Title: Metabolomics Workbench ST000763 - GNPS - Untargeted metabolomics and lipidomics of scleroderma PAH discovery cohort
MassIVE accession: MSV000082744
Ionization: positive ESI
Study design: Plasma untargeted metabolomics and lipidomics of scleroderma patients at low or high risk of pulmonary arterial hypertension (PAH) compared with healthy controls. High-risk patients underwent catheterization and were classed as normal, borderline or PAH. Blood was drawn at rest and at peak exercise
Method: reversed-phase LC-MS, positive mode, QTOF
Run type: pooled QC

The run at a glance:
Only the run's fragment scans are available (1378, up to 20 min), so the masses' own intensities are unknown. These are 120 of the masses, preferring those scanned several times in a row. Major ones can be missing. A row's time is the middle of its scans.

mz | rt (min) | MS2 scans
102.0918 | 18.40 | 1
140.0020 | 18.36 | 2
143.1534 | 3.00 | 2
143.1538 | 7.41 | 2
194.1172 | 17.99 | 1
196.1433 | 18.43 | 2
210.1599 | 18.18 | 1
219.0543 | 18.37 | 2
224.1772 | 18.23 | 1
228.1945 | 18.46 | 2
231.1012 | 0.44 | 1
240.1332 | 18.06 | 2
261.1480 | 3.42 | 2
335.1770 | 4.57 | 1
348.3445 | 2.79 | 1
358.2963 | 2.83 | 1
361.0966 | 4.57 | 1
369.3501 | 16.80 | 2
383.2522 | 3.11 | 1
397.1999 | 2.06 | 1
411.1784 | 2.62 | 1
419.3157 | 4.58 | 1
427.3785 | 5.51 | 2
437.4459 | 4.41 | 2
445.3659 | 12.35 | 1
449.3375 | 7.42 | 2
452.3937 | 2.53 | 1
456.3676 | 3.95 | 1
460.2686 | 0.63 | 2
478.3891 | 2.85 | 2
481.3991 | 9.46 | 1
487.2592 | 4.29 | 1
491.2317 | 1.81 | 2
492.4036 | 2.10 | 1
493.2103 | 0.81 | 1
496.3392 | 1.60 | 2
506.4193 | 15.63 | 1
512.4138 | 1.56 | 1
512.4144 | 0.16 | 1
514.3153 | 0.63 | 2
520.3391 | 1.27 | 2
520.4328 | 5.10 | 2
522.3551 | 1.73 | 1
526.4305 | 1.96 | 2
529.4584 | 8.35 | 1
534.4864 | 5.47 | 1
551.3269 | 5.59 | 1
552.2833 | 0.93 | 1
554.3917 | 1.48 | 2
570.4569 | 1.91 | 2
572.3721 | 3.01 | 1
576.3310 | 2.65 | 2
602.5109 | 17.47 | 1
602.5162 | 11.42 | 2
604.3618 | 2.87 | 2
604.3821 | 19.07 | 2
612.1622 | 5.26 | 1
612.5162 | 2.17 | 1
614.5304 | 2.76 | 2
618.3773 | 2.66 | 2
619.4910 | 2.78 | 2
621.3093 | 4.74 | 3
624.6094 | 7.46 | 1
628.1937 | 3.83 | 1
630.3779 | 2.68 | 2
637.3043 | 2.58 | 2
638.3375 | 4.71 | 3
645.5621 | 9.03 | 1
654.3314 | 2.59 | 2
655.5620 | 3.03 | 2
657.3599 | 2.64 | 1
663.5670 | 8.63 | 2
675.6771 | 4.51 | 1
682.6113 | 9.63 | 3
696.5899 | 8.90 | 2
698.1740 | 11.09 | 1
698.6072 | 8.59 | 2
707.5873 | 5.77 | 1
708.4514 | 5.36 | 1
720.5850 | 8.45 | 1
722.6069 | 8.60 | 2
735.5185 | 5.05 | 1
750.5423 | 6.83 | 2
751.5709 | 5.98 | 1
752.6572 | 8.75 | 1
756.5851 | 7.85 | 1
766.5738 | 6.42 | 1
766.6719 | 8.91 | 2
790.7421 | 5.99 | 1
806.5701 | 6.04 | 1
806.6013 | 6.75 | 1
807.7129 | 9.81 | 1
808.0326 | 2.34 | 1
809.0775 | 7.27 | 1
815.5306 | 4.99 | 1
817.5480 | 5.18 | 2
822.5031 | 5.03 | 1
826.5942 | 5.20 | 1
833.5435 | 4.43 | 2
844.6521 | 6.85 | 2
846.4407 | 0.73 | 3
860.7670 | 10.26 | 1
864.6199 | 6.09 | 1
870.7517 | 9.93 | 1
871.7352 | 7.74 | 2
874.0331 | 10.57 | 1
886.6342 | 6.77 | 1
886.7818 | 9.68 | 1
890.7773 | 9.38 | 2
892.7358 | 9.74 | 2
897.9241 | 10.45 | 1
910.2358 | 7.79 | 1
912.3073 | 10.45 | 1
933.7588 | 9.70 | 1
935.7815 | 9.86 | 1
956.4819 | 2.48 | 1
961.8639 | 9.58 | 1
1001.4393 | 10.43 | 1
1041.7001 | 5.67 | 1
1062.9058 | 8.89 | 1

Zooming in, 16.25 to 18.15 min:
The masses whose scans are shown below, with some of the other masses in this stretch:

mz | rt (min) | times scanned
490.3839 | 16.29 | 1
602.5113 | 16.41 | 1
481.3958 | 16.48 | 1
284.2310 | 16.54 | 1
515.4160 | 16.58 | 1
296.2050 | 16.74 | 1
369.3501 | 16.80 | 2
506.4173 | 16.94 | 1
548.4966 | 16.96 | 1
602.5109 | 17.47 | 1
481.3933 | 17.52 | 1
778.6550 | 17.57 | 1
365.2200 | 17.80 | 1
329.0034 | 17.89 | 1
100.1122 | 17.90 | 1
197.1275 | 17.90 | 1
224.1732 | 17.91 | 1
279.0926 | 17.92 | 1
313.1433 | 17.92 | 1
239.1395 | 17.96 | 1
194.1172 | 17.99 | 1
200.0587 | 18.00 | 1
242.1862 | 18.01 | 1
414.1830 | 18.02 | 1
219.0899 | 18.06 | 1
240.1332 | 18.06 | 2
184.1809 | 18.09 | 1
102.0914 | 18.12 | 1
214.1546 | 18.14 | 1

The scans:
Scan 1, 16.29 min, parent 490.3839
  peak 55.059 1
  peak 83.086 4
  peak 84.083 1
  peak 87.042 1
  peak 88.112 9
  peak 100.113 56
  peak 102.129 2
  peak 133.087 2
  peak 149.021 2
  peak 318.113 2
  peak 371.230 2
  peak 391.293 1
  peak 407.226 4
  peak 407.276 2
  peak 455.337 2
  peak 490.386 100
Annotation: Low-mass fragments fit 100.113 C6H14N+, 88.112 C5H14N+, 83.086 C6H11+.

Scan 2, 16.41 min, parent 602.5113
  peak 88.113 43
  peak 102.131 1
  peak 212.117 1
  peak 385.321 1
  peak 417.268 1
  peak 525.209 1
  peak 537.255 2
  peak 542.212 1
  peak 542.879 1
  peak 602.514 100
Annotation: Low-mass fragments fit 88.113 C5H14N+. Tentative formulas, best first: C38H68NO4+ 0.19.

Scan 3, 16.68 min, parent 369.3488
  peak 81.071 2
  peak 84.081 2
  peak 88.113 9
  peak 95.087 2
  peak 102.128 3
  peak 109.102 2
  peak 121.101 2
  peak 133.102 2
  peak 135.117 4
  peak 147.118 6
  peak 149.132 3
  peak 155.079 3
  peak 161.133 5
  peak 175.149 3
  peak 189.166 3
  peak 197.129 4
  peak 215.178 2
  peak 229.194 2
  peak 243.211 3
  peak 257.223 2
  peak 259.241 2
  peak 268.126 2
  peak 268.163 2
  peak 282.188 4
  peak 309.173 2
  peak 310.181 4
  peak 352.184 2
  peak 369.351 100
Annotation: Low-mass fragments fit 161.133 C12H17+, 149.132 C11H17+, 135.117 C10H15+, 133.102 C10H13+, 121.101 C9H13+, 109.102 C8H13+, 102.128 C6H16N+, 84.081 C5H10N+.

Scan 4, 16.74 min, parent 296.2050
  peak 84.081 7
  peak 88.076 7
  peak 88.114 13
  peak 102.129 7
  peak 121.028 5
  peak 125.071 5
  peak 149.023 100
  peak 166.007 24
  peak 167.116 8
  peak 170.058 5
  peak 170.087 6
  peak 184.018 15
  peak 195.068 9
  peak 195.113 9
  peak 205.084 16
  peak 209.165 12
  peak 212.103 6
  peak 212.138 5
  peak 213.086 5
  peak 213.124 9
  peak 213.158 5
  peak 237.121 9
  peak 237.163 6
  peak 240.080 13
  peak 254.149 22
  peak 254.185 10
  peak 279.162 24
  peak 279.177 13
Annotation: Low-mass fragments fit 88.076 C4H10NO+, 84.081 C5H10N+.

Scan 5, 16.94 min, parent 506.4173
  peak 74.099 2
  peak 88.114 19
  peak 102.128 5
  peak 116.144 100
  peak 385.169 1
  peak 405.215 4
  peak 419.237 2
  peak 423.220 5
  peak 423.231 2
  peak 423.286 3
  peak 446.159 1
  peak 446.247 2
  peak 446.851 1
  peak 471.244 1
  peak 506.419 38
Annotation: Low-mass fragments fit 116.144 C7H18N+, 102.128 C6H16N+. Tentative formulas, best first: C31H56NO4+ 0.15.

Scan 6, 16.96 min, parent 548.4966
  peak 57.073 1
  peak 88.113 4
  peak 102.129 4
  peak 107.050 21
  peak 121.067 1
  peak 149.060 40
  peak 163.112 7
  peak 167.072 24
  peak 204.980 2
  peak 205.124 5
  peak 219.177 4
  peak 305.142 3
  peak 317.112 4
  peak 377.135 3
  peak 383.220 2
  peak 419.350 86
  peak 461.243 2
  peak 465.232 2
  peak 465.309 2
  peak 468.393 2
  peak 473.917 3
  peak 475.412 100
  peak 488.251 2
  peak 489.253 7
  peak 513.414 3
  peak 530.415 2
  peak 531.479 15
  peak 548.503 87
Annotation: Low-mass fragments fit 163.112 C11H15O+, 107.050 C7H7O+.

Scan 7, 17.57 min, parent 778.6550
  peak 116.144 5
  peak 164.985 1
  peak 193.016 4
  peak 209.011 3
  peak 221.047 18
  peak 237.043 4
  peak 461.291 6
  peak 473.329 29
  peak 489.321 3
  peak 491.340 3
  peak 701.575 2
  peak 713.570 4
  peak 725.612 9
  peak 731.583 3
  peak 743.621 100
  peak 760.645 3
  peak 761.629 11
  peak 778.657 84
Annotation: Precursor loses NH3 to 761.629, H2O + NH3 to 743.621.

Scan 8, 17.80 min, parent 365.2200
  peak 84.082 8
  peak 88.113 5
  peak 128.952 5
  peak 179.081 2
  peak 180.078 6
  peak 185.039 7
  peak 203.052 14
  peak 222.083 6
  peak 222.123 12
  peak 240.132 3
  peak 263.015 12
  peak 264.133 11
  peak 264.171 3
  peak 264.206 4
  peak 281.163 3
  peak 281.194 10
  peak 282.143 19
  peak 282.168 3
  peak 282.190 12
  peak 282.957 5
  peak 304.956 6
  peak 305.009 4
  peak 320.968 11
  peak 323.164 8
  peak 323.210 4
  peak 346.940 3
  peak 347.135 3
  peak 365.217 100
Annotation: Precursor loses C2H2O to 323.210. Low-mass fragments fit 88.113 C5H14N+, 84.082 C5H10N+.

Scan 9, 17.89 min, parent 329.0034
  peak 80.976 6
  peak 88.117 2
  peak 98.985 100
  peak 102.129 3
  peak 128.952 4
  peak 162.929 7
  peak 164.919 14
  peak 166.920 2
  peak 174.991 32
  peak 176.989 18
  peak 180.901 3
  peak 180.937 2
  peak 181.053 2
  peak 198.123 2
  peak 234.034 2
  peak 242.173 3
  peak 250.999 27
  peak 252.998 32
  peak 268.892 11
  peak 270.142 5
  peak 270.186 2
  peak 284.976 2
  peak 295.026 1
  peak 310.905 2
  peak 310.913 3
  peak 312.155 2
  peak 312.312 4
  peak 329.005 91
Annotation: C10H14KN2O4S2+; most likely C10H14N2O4S2 as [M+K]+. No structure assigned. Estimated probability 0.89. Class: Benzene and substituted derivatives. A better scan would help confirm this.
Peaks: 329.005: precursor | 176.989: C6H6KN2S+ | 174.991: C6H4KN2O2+ | 162.929: C2H4KO2S2+ | 98.985: C2H4KO2+

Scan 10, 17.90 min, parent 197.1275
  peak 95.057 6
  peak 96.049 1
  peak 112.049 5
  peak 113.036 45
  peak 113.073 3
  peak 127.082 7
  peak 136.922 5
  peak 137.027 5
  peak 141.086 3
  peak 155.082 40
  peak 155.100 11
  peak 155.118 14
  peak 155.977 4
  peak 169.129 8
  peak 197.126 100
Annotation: Precursor loses C2H2O to 155.118, C3H6 to 155.082.

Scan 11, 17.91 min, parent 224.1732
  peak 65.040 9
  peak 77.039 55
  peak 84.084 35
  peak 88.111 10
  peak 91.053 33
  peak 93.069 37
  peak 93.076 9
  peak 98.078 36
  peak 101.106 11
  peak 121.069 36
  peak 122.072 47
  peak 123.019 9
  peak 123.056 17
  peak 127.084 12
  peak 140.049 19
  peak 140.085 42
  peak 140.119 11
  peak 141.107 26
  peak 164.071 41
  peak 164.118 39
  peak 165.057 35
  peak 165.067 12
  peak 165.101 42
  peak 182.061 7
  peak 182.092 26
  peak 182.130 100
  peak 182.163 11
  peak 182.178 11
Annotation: Precursor loses C2H2O to 182.163, C3H9N to 165.101. Low-mass fragments fit 101.106 C5H13N2+, 93.069 C7H9+.

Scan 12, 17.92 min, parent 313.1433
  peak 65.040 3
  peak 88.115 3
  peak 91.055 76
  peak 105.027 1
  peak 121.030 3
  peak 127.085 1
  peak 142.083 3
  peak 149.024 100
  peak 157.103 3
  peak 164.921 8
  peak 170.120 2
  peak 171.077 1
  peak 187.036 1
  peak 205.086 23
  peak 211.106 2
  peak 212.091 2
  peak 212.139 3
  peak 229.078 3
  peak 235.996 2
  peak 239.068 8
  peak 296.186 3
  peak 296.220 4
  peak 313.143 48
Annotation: [M+H]+ of C19H20O4; probably Benzyl butyl phthalate, CCCCOC(=O)c1ccccc1C(=O)OCc1ccccc1 or a near isomer. Estimated probability 0.80. Class: Benzene and substituted derivatives. A better scan would help confirm this.
Peaks: 313.143: precursor | 205.086: C12H13O3+ | 149.024: C8H5O3+

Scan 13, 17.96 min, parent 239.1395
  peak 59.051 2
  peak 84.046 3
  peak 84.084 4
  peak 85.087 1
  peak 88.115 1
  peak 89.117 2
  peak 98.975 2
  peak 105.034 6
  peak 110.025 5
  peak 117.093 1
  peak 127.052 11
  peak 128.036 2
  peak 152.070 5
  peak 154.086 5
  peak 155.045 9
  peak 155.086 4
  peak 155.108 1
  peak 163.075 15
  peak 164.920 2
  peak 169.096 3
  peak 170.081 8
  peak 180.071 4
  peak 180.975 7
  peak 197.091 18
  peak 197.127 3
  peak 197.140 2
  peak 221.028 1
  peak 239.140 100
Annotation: Low-mass fragments fit 155.045 C6H7N2O3+.

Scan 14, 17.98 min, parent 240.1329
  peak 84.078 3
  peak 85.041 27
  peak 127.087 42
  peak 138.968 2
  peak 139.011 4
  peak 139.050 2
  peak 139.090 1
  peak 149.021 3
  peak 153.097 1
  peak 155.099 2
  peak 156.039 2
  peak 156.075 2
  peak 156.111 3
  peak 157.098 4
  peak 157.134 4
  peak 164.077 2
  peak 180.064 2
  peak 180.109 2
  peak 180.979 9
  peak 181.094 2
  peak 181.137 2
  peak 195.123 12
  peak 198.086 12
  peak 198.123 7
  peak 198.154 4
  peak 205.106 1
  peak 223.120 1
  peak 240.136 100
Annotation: Precursor loses C2H2O to 198.123, C3H6 to 198.086. Low-mass fragments fit 127.087 C6H11N2O+.

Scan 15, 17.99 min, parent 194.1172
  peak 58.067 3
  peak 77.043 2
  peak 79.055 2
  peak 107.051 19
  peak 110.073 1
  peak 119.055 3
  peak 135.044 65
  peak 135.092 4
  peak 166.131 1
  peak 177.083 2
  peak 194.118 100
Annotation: The ion is C11H16NO2+. A better scan would help confirm this. Estimated probability 0.98.
Peaks: 194.118: precursor | 135.044: C8H7O2+

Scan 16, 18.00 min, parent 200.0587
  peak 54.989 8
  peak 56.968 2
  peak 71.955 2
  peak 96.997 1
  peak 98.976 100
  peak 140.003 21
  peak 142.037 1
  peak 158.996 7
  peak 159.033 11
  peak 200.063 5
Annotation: Likely calcium adduct ion: CaC7H14NO3+. Estimated probability 0.58.

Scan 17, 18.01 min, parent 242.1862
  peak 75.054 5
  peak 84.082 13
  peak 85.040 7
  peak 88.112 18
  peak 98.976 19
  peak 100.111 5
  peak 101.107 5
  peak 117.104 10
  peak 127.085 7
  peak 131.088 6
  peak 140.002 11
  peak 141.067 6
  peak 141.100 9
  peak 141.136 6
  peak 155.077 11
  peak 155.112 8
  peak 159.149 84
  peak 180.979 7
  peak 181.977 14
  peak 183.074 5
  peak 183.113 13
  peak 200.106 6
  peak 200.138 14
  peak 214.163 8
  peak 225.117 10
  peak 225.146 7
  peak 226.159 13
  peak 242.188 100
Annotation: Precursor loses C3H9N to 183.113. Low-mass fragments fit 101.107 C5H13N2+, 88.112 C5H14N+, 85.040 C3H5N2O+.

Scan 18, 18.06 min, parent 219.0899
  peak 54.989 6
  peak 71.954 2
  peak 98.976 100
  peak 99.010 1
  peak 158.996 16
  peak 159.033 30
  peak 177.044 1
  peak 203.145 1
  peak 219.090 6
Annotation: Reads as metal adduct ion. Estimated probability 0.71.

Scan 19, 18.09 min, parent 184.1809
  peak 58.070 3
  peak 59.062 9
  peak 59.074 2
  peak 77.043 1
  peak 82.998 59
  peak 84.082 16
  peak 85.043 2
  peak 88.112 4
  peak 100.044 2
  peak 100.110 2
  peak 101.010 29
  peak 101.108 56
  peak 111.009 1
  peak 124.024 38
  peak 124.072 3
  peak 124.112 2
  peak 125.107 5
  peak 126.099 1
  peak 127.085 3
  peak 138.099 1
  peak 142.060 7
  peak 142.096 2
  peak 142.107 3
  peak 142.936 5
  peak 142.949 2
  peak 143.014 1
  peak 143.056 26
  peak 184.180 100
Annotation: Best ion formula, uncertain: C10H22N3+. A better scan would help confirm this.

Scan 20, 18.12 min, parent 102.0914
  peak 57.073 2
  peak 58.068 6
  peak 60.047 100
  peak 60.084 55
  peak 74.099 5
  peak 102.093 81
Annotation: Best ion formula, uncertain: C5H12NO+.

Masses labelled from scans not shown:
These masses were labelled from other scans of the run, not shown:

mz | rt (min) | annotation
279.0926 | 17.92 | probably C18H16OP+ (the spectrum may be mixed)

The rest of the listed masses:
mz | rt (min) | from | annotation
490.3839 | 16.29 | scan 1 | not assigned
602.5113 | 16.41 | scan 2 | not assigned
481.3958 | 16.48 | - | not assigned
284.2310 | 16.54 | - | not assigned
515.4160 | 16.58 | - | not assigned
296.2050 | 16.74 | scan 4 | not assigned
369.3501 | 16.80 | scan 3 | not assigned
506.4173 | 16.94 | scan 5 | not assigned
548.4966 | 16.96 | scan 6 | not assigned
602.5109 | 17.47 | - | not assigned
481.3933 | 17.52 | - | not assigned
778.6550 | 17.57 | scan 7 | not assigned
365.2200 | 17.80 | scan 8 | not assigned
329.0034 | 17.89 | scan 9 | probably C10H14N2O4S2 [M+K]+
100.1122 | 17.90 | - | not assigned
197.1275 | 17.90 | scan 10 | not assigned
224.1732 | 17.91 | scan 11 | not assigned
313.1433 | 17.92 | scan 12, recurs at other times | likely Benzyl butyl phthalate or an isomer, C19H20O4 [M+H]+, usually a lab contaminant (perhaps background, or a peak's tail)
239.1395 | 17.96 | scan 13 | not assigned
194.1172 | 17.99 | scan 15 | probably C11H16NO2+
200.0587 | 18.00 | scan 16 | probably a calcium adduct ion
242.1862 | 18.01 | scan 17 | not assigned
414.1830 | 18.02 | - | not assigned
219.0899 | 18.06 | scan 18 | probably a metal adduct ion
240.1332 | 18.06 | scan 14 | not assigned
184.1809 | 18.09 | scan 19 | tentatively C10H22N3+
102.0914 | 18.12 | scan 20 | tentatively C5H12NO+
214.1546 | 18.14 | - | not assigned